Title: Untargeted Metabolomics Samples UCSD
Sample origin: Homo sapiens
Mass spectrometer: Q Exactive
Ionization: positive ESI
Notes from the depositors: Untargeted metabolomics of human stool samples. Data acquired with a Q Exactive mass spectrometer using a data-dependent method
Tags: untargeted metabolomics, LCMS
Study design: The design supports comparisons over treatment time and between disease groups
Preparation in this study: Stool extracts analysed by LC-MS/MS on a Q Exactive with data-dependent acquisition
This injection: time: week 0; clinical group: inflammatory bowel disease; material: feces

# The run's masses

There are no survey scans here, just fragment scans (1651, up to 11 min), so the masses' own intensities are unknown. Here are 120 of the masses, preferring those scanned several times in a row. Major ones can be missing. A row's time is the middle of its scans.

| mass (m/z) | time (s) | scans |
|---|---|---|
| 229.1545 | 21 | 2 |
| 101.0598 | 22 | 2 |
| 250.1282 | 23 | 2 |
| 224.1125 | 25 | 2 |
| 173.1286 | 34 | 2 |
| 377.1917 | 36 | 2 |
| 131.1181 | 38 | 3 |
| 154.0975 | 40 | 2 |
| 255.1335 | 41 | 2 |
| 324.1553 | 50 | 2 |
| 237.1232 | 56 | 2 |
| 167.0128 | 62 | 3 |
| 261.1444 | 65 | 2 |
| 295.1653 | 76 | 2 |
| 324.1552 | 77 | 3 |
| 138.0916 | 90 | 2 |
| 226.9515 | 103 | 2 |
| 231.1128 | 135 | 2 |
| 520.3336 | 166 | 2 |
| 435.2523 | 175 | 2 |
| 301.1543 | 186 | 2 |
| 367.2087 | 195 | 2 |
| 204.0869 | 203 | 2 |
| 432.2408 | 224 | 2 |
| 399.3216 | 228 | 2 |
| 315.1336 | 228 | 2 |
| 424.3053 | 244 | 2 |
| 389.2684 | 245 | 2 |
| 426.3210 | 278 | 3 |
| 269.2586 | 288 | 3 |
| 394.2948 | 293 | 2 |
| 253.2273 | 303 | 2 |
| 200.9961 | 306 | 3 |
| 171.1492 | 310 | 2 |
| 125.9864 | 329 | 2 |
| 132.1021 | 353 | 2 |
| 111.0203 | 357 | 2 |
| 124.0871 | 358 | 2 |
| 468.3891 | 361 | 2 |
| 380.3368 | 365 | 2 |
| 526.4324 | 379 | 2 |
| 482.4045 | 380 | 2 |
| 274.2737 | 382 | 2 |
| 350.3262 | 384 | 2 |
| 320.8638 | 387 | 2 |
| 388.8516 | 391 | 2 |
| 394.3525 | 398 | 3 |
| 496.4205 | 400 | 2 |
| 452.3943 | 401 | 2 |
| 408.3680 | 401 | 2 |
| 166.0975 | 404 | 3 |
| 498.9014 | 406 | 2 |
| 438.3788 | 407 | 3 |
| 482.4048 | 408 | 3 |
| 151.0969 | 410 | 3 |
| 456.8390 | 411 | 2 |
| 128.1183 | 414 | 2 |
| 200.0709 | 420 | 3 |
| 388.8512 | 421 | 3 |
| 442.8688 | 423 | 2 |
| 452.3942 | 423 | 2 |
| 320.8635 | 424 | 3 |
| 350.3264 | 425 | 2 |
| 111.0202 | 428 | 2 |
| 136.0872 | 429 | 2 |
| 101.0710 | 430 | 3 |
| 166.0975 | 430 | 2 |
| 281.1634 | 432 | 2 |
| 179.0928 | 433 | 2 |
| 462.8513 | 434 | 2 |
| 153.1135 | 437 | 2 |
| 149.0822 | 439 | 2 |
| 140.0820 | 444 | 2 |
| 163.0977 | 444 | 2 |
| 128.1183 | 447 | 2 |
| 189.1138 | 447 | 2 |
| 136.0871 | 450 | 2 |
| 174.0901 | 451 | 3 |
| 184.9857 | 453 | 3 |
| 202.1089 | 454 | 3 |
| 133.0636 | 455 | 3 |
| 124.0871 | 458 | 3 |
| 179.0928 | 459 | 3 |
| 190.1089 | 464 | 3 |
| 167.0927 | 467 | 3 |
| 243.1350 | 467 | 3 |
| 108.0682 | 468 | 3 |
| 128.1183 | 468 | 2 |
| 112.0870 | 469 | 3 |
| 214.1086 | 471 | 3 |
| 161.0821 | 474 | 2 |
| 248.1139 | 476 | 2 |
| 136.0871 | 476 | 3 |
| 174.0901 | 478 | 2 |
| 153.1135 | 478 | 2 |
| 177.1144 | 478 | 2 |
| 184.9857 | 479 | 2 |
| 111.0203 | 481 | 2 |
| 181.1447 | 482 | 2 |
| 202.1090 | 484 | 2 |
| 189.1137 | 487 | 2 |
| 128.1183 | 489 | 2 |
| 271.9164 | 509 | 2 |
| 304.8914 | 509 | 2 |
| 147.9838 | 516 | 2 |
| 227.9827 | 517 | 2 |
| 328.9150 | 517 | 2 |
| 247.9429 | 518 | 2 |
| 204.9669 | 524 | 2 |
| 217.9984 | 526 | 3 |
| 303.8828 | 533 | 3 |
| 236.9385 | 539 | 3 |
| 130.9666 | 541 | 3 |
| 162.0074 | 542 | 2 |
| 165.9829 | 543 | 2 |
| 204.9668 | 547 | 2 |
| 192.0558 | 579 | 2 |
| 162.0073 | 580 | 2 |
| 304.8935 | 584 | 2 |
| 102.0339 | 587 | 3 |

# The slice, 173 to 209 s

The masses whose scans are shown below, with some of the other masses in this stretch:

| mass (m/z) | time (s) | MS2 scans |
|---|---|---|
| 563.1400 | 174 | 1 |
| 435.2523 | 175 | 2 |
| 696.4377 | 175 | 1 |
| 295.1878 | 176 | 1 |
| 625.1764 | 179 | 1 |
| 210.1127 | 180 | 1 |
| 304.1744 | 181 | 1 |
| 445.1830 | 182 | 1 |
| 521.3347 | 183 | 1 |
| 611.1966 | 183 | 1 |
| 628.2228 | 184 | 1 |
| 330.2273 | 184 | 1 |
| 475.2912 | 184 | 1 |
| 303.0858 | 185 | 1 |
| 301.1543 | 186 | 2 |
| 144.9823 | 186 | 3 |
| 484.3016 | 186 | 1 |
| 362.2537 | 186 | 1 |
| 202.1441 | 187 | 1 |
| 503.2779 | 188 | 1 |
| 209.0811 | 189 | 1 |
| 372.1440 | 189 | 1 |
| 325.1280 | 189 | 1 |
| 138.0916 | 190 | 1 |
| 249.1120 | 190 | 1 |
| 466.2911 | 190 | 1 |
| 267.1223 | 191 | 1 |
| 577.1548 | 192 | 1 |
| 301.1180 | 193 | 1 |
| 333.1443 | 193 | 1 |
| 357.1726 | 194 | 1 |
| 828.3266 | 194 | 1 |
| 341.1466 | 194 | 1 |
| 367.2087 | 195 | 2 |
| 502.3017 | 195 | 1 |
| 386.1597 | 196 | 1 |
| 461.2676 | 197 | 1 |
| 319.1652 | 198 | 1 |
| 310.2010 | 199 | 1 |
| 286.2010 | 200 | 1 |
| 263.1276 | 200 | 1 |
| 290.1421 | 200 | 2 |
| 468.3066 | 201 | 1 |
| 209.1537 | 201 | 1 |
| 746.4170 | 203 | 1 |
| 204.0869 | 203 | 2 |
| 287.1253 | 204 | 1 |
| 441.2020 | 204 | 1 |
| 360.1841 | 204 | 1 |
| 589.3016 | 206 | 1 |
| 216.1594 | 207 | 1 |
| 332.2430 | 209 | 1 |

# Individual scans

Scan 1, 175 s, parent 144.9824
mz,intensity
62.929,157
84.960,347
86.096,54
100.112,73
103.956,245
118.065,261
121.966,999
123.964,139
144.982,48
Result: Reads as inorganic or metal-containing ion. Estimated probability 0.80.

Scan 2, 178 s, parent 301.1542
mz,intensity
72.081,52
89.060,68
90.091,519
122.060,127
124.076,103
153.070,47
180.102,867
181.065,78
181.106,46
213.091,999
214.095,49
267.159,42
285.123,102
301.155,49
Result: C17H21N2O3+; most likely C17H20N2O3 as [M+H]+. No structure assigned. Estimated probability 0.84.
Peak formulas, by exact mass:
  72.081 = C4H10N+
  90.091 = C4H12NO+
  122.060 = C7H8NO+ (C10H13NO2 lost)
  124.076 = C7H10NO+ (C10H11NO2 lost)
  153.070 = C12H9+ (C5H12N2O3 lost)
  180.102 = C10H14NO2+ (C7H7NO lost)
  181.065 = C13H9O+ (C4H12N2O2 lost)
  213.091 = C14H13O2+ (C3H8N2O lost)
  285.123 = C16H17N2O3+ (CH4 lost)
  301.155 = C17H21N2O3+ precursor

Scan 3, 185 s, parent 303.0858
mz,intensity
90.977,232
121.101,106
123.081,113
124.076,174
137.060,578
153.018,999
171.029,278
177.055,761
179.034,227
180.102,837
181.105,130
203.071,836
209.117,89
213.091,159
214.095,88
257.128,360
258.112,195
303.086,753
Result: Composition C16H15O6+; not identified further. Estimated probability 1.00.
Peak formulas, by exact mass:
  123.081 = C8H11O+ (C8H4O5 lost)
  137.060 = C8H9O2+ (C8H6O4 lost)
  153.018 = C7H5O4+ (C9H10O2 lost)
  171.029 = C7H7O5+ (C9H8O lost)
  177.055 = C10H9O3+ (C6H6O3 lost)
  179.034 = C9H7O4+ (C7H8O2 lost)
  203.071 = C12H11O3+ (C4H4O3 lost)
  213.091 = C14H13O2+ (C2H2O4 lost)
  303.086 = C16H15O6+ precursor

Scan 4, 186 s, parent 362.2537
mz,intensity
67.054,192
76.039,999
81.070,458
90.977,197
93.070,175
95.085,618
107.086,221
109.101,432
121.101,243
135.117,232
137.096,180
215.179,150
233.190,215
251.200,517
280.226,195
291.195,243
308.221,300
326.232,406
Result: C18H36NO6+; most likely C18H35NO6 as [M+H]+. No structure assigned. Estimated probability 0.97. Likely class: Carboxylic acids and derivatives.
Peak formulas, by exact mass:
  67.054 = C5H7+
  76.039 = C2H6NO2+
  81.070 = C6H9+
  93.070 = C7H9+
  95.085 = C7H11+
  107.086 = C8H11+
  109.101 = C8H13+
  121.101 = C9H13+
  135.117 = C10H15+
  137.096 = C9H13O+
  215.179 = C16H23+
  233.190 = C16H25O+
  251.200 = C16H27O2+
  280.226 = C17H30NO2+
  291.195 = C18H27O3+
  308.221 = C18H30NO3+ (3 H2O lost)
  326.232 = C18H32NO4+ (2 H2O lost)
Structure candidates for C18H35NO6 [M+H]+, most likely first:
  O=C(O)CNC(=O)CCCCCCCC(O)C(O)CCCCCCO (in silico) (0.16)
  something else (0.84)

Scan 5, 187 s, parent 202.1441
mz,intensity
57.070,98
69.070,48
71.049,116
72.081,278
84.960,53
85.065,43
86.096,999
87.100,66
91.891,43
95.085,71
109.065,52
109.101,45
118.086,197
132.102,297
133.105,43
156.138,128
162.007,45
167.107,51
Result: C10H20NO3+; most likely C10H19NO3 as [M+H]+. No structure assigned. Estimated probability 0.95. Likely class: Carboxylic acids and derivatives.
Peak formulas, by exact mass:
  57.070 = C4H9+ (C6H11NO3 lost)
  69.070 = C5H9+ (C5H11NO3 lost)
  71.049 = C4H7O+ (C6H13NO2 lost)
  72.081 = C4H10N+ (C6H10O3 lost)
  85.065 = C5H9O+ (C5H11NO2 lost)
  86.096 = C5H12N+ (C5H8O3 lost)
  95.085 = C7H11+ (C3H9NO3 lost)
  109.065 = C7H9O+
  109.101 = C8H13+ (C2H7NO3 lost)
  118.086 = C5H12NO2+ (C5H8O lost)
  132.102 = C6H14NO2+ (C4H6O lost)
  156.138 = C9H18NO+ (CH2O2 lost)
  167.107 = C10H15O2+ (H2O + NH3 lost)

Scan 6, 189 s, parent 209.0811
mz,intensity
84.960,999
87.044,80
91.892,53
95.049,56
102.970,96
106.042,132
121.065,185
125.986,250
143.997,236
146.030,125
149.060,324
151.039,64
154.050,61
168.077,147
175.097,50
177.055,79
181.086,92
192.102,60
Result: Composition C11H13O4+; not identified further. This scan alone may not settle the call. Much of the strong signal is not assigned to this ion.

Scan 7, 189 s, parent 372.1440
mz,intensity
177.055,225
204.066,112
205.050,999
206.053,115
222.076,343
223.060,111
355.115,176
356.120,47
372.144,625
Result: Composition C20H22NO6+; not identified further. Estimated probability 0.95.
Peak formulas, by exact mass:
  177.055 = C10H9O3+ (C10H13NO3 lost)
  204.066 = C11H10NO3+ (C9H12O3 lost)
  205.050 = C11H9O4+ (C9H13NO2 lost)
  222.076 = C11H12NO4+ (C9H10O2 lost)
  223.060 = C11H11O5+ (C9H11NO lost)
  372.144 = C20H22NO6+ precursor

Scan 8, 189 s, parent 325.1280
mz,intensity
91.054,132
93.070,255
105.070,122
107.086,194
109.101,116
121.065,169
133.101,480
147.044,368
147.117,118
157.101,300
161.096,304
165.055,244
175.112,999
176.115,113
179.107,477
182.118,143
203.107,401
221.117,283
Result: C16H21O7+; most likely C16H20O7 as [M+H]+. No structure assigned. Estimated probability 0.85.
Peak formulas, by exact mass:
  91.054 = C7H7+
  93.070 = C7H9+
  105.070 = C8H9+
  107.086 = C8H11+
  109.101 = C8H13+
  121.065 = C8H9O+
  133.101 = C10H13+ (C6H8O7 lost)
  147.044 = C9H7O2+ (C7H14O5 lost)
  147.117 = C11H15+ (C5H6O7 lost)
  157.101 = C12H13+ (C4H8O7 lost)
  161.096 = C11H13O+ (C5H8O6 lost)
  165.055 = C9H9O3+ (C7H12O4 lost)
  175.112 = C12H15O+ (C4H6O6 lost)
  179.107 = C11H15O2+ (C5H6O5 lost)
  203.107 = C13H15O2+ (C3H6O5 lost)
  221.117 = C13H17O3+ (C3H4O4 lost)

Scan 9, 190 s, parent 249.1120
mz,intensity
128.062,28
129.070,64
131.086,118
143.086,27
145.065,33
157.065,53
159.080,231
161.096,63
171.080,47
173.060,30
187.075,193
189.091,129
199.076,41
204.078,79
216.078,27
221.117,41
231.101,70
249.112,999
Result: Composition C14H17O4+; not identified further. Estimated probability 1.00.
Peak formulas, by exact mass:
  128.062 = C10H8+•
  129.070 = C10H9+ (C4H8O4 lost)
  131.086 = C10H11+ (C4H6O4 lost)
  143.086 = C11H11+ (C3H6O4 lost)
  145.065 = C10H9O+ (C4H8O3 lost)
  157.065 = C11H9O+ (C3H8O3 lost)
  159.080 = C11H11O+ (C3H6O3 lost)
  161.096 = C11H13O+ (C3H4O3 lost)
  171.080 = C12H11O+ (C2H6O3 lost)
  173.060 = C11H9O2+ (C3H8O2 lost)
  187.075 = C12H11O2+ (C2H6O2 lost)
  189.091 = C12H13O2+ (C2H4O2 lost)
  199.076 = C13H11O2+
  204.078 = C12H12O3+•
  216.078 = C13H12O3+•
  221.117 = C13H17O3+ (CO lost)
  231.101 = C14H15O3+ (H2O lost)
  249.112 = C14H17O4+ precursor

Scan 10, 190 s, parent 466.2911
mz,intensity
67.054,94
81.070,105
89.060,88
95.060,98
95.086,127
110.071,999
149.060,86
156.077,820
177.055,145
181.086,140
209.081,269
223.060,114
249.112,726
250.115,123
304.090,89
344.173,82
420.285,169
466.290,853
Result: Ion formula probably C24H40N3O6+. Estimated probability 0.77.
Peak formulas, by exact mass:
  67.054 = C5H7+
  81.070 = C6H9+
  95.060 = C5H7N2+
  95.086 = C7H11+
  110.071 = C5H8N3+
  149.060 = C9H9O2+
  156.077 = C6H10N3O2+
  177.055 = C10H9O3+
  181.086 = C10H13O3+
  209.081 = C11H13O4+
  223.060 = C11H11O5+
  249.112 = C14H17O4+
  420.285 = C23H38N3O4+ (CH2O2 lost)
  466.290 = C24H40N3O6+ precursor

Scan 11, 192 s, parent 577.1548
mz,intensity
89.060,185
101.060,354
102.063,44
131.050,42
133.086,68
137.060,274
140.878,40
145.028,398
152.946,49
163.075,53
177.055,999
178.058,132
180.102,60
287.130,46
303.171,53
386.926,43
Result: Ion formula probably C27H29O14+. Estimated probability 0.75.
Peak formulas, by exact mass:
  89.060 = C4H9O2+
  101.060 = C5H9O2+
  131.050 = C9H7O+
  133.086 = C6H13O3+
  137.060 = C8H9O2+
  145.028 = C9H5O2+
  163.075 = C10H11O2+
  177.055 = C10H9O3+

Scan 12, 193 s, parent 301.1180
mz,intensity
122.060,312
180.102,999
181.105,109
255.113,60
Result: Ion formula probably C16H17N2O4+. Estimated probability 0.60.
Peak formulas, by exact mass:
  122.060 = C7H8NO+ (C9H9NO3 lost)
  180.102 = C10H14NO2+ (C6H3NO2 lost)
  255.113 = C15H15N2O2+ (CH2O2 lost)

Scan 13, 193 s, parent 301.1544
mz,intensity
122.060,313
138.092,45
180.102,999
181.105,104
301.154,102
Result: Composition C17H21N2O3+; not identified further. Estimated probability 0.98.
Peak formulas, by exact mass:
  122.060 = C7H8NO+ (C10H13NO2 lost)
  138.092 = C8H12NO+ (C9H9NO2 lost)
  180.102 = C10H14NO2+ (C7H7NO lost)
  301.154 = C17H21N2O3+ precursor

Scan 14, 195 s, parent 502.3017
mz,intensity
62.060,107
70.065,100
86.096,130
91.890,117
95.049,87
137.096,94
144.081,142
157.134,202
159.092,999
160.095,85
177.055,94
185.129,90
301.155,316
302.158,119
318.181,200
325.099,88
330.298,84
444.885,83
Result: Ion formula probably C26H40N5O5+. Estimated probability 0.55.
Peak formulas, by exact mass:
  62.060 = C2H8NO+
  70.065 = C4H8N+
  86.096 = C5H12N+
  95.049 = C6H7O+
  137.096 = C9H13O+
  144.081 = C10H10N+
  157.134 = C8H17N2O+
  159.092 = C10H11N2+
  177.055 = C10H9O3+
  185.129 = C9H17N2O2+
  301.155 = C17H21N2O3+
  318.181 = C17H24N3O3+ (C9H16N2O2 lost)

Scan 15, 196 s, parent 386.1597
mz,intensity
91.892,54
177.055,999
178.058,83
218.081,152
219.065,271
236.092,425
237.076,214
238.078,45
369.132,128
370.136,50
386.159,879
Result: Composition C21H24NO6+; not identified further. Estimated probability 0.99.
Peak formulas, by exact mass:
  177.055 = C10H9O3+
  218.081 = C12H12NO3+ (C9H12O3 lost)
  219.065 = C12H11O4+ (C9H13NO2 lost)
  236.092 = C12H14NO4+ (C9H10O2 lost)
  237.076 = C12H13O5+ (C9H11NO lost)
  369.132 = C21H21O6+ (NH3 lost)
  386.159 = C21H24NO6+ precursor

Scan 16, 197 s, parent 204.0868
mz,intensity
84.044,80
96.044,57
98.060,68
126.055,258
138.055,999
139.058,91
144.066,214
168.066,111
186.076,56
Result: C8H15NO6, seen as [M+H-H2O]+. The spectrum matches N-acetylglucosamine, CC(=O)NC1C(O)OC(CO)C(O)C1O (MSI level 2). The isomer N-Acetyl-D-Mannosamine (CC(O)=NC(C=O)C(O)C(O)C(O)CO) fits about as well. Class: Organooxygen compounds.
Peak formulas, by exact mass:
  84.044 = C4H6NO+ (C4H8O4 lost)
  96.044 = C5H6NO+ (C3H8O4 lost)
  98.060 = C5H8NO+ (C3H6O4 lost)
  126.055 = C6H8NO2+ (C2H6O3 lost)
  138.055 = C7H8NO2+
  144.066 = C6H10NO3+ (C2H4O2 lost)
  168.066 = C8H10NO3+ (2 H2O lost)
  186.076 = C8H12NO4+ (H2O lost)

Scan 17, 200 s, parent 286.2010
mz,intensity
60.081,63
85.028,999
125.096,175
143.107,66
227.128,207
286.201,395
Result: Composition C15H28NO4+; not identified further. Estimated probability 1.00.
Peak formulas, by exact mass:
  60.081 = C3H10N+
  85.028 = C4H5O2+
  125.096 = C8H13O+ (C7H15NO3 lost)
  143.107 = C8H15O2+ (C7H13NO2 lost)
  227.128 = C12H19O4+ (C3H9N lost)
  286.201 = C15H28NO4+ precursor

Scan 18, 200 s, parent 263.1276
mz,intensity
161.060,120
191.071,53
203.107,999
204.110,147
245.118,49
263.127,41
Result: Composition C15H19O4+; not identified further. Estimated probability 1.00.
Peak formulas, by exact mass:
  161.060 = C10H9O2+ (C5H10O2 lost)
  191.071 = C11H11O3+ (C4H8O lost)
  203.107 = C13H15O2+ (C2H4O2 lost)
  245.118 = C15H17O3+ (H2O lost)
  263.127 = C15H19O4+ precursor

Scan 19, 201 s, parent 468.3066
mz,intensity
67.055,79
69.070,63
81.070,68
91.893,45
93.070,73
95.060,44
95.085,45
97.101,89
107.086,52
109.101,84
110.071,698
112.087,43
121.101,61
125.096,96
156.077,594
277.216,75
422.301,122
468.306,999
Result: C24H42N3O6+; most likely C24H41N3O6 as [M+H]+. No structure assigned. Estimated probability 0.93.
Peak formulas, by exact mass:
  67.055 = C5H7+
  69.070 = C5H9+
  81.070 = C6H9+
  93.070 = C7H9+
  95.060 = C5H7N2+
  95.085 = C7H11+
  97.101 = C7H13+
  107.086 = C8H11+
  109.101 = C8H13+
  110.071 = C5H8N3+
  112.087 = C5H10N3+
  121.101 = C9H13+
  125.096 = C8H13O+
  156.077 = C6H10N3O2+
  277.216 = C18H29O2+ (C6H13N3O4 lost)
  422.301 = C23H40N3O4+ (CH2O2 lost)
  468.306 = C24H42N3O6+ precursor

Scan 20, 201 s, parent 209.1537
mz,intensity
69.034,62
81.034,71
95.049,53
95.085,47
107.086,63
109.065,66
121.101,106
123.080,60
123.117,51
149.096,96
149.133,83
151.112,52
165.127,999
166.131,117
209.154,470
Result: Composition C13H21O2+; not identified further. Estimated probability 1.00.
Peak formulas, by exact mass:
  69.034 = C4H5O+ (C9H16O lost)
  81.034 = C5H5O+ (C8H16O lost)
  95.049 = C6H7O+ (C7H14O lost)
  95.085 = C7H11+ (C6H10O2 lost)
  107.086 = C8H11+ (C5H10O2 lost)
  109.065 = C7H9O+ (C6H12O lost)
  121.101 = C9H13+ (C4H8O2 lost)
  123.080 = C8H11O+ (C5H10O lost)
  123.117 = C9H15+ (C4H6O2 lost)
  149.096 = C10H13O+ (C3H8O lost)
  149.133 = C11H17+ (C2H4O2 lost)
  151.112 = C10H15O+ (C3H6O lost)
  165.127 = C11H17O+ (C2H4O lost)
  209.154 = C13H21O2+ precursor

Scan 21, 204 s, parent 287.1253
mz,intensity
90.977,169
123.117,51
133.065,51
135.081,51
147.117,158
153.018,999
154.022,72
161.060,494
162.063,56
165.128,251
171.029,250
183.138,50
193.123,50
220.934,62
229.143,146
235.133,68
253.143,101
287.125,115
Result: Ion formula probably C15H20NaO4+. The call may need more than this one scan. Estimated probability 0.69.
Peak formulas, by exact mass:
  123.117 = C9H15+ (C6H5NaO4 lost)
  133.065 = C9H9O+ (C6H11NaO3 lost)
  135.081 = C9H11O+ (C6H9NaO3 lost)
  147.117 = C11H15+ (C4H5NaO4 lost)
  153.018 = C7H5O4+ (C8H15Na lost)
  161.060 = C10H9O2+ (C5H11NaO2 lost)
  165.128 = C11H17O+ (C4H3NaO3 lost)
  183.138 = C11H19O2+ (C4HNaO2 lost)
  193.123 = C12H17O2+ (C3H3NaO2 lost)
  235.133 = C14H19O3+ (CHNaO lost)
  287.125 = C15H20NaO4+ precursor

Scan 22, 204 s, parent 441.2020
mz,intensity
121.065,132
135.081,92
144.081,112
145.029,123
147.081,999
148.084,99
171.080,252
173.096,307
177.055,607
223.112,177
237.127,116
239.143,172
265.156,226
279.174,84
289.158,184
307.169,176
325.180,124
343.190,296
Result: Ion formula probably C24H29N2O6+. Estimated probability 0.53.
Peak formulas, by exact mass:
  121.065 = C8H9O+
  135.081 = C9H11O+
  144.081 = C10H10N+
  145.029 = C9H5O2+
  147.081 = C10H11O+
  171.080 = C12H11O+
  173.096 = C12H13O+
  177.055 = C10H9O3+
  223.112 = C16H15O+
  237.127 = C17H17O+
  239.143 = C17H19O+
  279.174 = C20H23O+ (C4H6N2O5 lost)
  289.158 = C21H21O+ (C3H8N2O5 lost)
  307.169 = C21H23O2+ (C3H6N2O4 lost)
  325.180 = C21H25O3+ (C3H4N2O3 lost)
  343.190 = C21H27O4+ (C3H2N2O2 lost)
Structure candidates for C24H28N2O6 [M+H]+, most likely first:
  Diferuloyl putrescine, COc1cc(C=CC(=O)NCCCCNC(=O)C=Cc2ccc(O)c(OC)c2)ccc1O (0.21)
  something else (0.79)

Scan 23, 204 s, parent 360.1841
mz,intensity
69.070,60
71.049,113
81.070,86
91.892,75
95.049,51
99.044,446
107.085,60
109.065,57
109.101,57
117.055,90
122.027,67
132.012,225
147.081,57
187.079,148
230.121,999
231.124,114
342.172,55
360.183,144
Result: Ion formula probably C17H30NO5S+. Estimated probability 0.57.
Peak formulas, by exact mass:
  69.070 = C5H9+
  71.049 = C4H7O+
  81.070 = C6H9+
  95.049 = C6H7O+
  99.044 = C5H7O2+
  107.085 = C8H11+
  109.065 = C7H9O+
  109.101 = C8H13+
  117.055 = C5H9O3+
  122.027 = C3H8NO2S+
  132.012 = C4H6NO2S+
  147.081 = C10H11O+
  187.079 = C9H15O2S+ (C8H15NO3 lost)
  230.121 = C11H20NO2S+ (C6H10O3 lost)
  360.183 = C17H30NO5S+ precursor

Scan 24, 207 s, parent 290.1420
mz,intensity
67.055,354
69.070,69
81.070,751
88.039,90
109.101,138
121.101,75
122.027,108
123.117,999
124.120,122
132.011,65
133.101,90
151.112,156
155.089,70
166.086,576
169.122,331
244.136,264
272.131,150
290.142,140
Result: C13H24NO4S+; most likely C13H23NO4S as [M+H]+. No structure assigned. Estimated probability 0.75. Likely class: Carboxylic acids and derivatives.
Peak formulas, by exact mass:
  67.055 = C5H7+
  69.070 = C5H9+
  81.070 = C6H9+
  88.039 = C3H6NO2+
  109.101 = C8H13+ (C5H11NO4S lost)
  121.101 = C9H13+ (C4H11NO4S lost)
  122.027 = C3H8NO2S+ (C10H16O2 lost)
  123.117 = C9H15+ (C4H9NO4S lost)
  132.011 = C4H6NO2S+ (C9H18O2 lost)
  133.101 = C10H13+
  151.112 = C10H15O+ (C3H9NO3S lost)
  155.089 = C9H15S+ (C4H9NO4 lost)
  166.086 = C9H12NO2+
  169.122 = C10H17O2+ (C3H7NO2S lost)
  244.136 = C12H22NO2S+ (CH2O2 lost)
  272.131 = C13H22NO3S+ (H2O lost)
  290.142 = C13H24NO4S+ precursor

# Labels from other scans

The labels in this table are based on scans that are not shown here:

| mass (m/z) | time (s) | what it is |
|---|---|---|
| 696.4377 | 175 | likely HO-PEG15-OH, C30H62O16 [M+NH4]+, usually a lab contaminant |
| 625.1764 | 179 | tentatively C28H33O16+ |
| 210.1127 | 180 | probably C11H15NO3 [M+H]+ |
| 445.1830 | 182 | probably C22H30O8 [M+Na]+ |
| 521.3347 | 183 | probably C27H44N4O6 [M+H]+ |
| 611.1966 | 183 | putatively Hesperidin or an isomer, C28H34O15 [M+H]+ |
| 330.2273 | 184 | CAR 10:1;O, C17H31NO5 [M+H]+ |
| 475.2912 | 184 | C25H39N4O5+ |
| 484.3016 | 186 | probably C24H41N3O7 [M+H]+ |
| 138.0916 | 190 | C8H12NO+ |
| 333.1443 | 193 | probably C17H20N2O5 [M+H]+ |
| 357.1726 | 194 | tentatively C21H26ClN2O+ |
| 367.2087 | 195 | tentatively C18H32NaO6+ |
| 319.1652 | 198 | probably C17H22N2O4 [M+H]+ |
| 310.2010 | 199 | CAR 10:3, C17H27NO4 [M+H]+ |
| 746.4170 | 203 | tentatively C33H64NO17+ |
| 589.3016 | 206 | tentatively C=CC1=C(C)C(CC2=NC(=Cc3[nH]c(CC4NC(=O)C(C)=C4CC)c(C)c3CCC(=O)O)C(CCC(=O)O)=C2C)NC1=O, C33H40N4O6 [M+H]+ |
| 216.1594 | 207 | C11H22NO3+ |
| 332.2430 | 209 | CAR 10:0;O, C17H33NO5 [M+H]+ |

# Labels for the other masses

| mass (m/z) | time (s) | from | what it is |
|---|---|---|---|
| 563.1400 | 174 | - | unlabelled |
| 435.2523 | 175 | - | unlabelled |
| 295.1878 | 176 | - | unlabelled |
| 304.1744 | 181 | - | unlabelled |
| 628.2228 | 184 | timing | probably [M+NH4]+ of the molecule that gives 611.1966 (putatively Hesperidin or an isomer) |
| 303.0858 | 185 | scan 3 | C16H15O6+ |
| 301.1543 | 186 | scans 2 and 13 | probably C17H20N2O3 [M+H]+ |
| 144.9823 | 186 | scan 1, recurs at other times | probably an inorganic or metal-containing ion (perhaps background, or a peak's tail) |
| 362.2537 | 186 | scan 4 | probably C18H35NO6 [M+H]+ |
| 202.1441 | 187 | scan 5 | probably C10H19NO3 [M+H]+ |
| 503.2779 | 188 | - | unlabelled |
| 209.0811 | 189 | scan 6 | probably C11H13O4+ (the spectrum may be mixed) |
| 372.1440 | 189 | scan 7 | C20H22NO6+ |
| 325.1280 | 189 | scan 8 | probably C16H20O7 [M+H]+ |
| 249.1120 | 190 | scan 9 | C14H17O4+ |
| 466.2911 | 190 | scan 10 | tentatively C24H40N3O6+ |
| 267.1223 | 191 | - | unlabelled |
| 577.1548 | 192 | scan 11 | tentatively C27H29O14+ |
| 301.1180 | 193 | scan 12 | tentatively C16H17N2O4+ |
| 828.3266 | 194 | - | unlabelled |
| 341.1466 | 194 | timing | probably [M+Na]+ of the molecule that gives 319.1652 (C17H22N2O4) |
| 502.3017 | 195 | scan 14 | tentatively C26H40N5O5+ |
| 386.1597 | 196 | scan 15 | C21H24NO6+ |
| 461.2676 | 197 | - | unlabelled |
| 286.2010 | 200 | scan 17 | C15H28NO4+ |
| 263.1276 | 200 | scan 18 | C15H19O4+ |
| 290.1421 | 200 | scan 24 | probably C13H23NO4S [M+H]+ |
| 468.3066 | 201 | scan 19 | probably C24H41N3O6 [M+H]+ |
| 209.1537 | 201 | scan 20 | C13H21O2+ |
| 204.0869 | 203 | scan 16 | putatively N-acetylglucosamine or an isomer, C8H15NO6 [M+H-H2O]+ |
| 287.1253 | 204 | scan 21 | tentatively C15H20NaO4+ |
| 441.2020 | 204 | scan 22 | tentatively C24H29N2O6+ |
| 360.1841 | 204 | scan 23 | tentatively C17H30NO5S+ |

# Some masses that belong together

- At 183 s, 2 masses probably come from one molecule, putatively Hesperidin or an isomer (C28H34O15): 611.1966 [M+H]+ and 628.2228 [M+NH4]+.
- At 198 s, 2 masses probably come from one molecule, C17H22N2O4: 319.1652 [M+H]+ and 341.1466 [M+Na]+.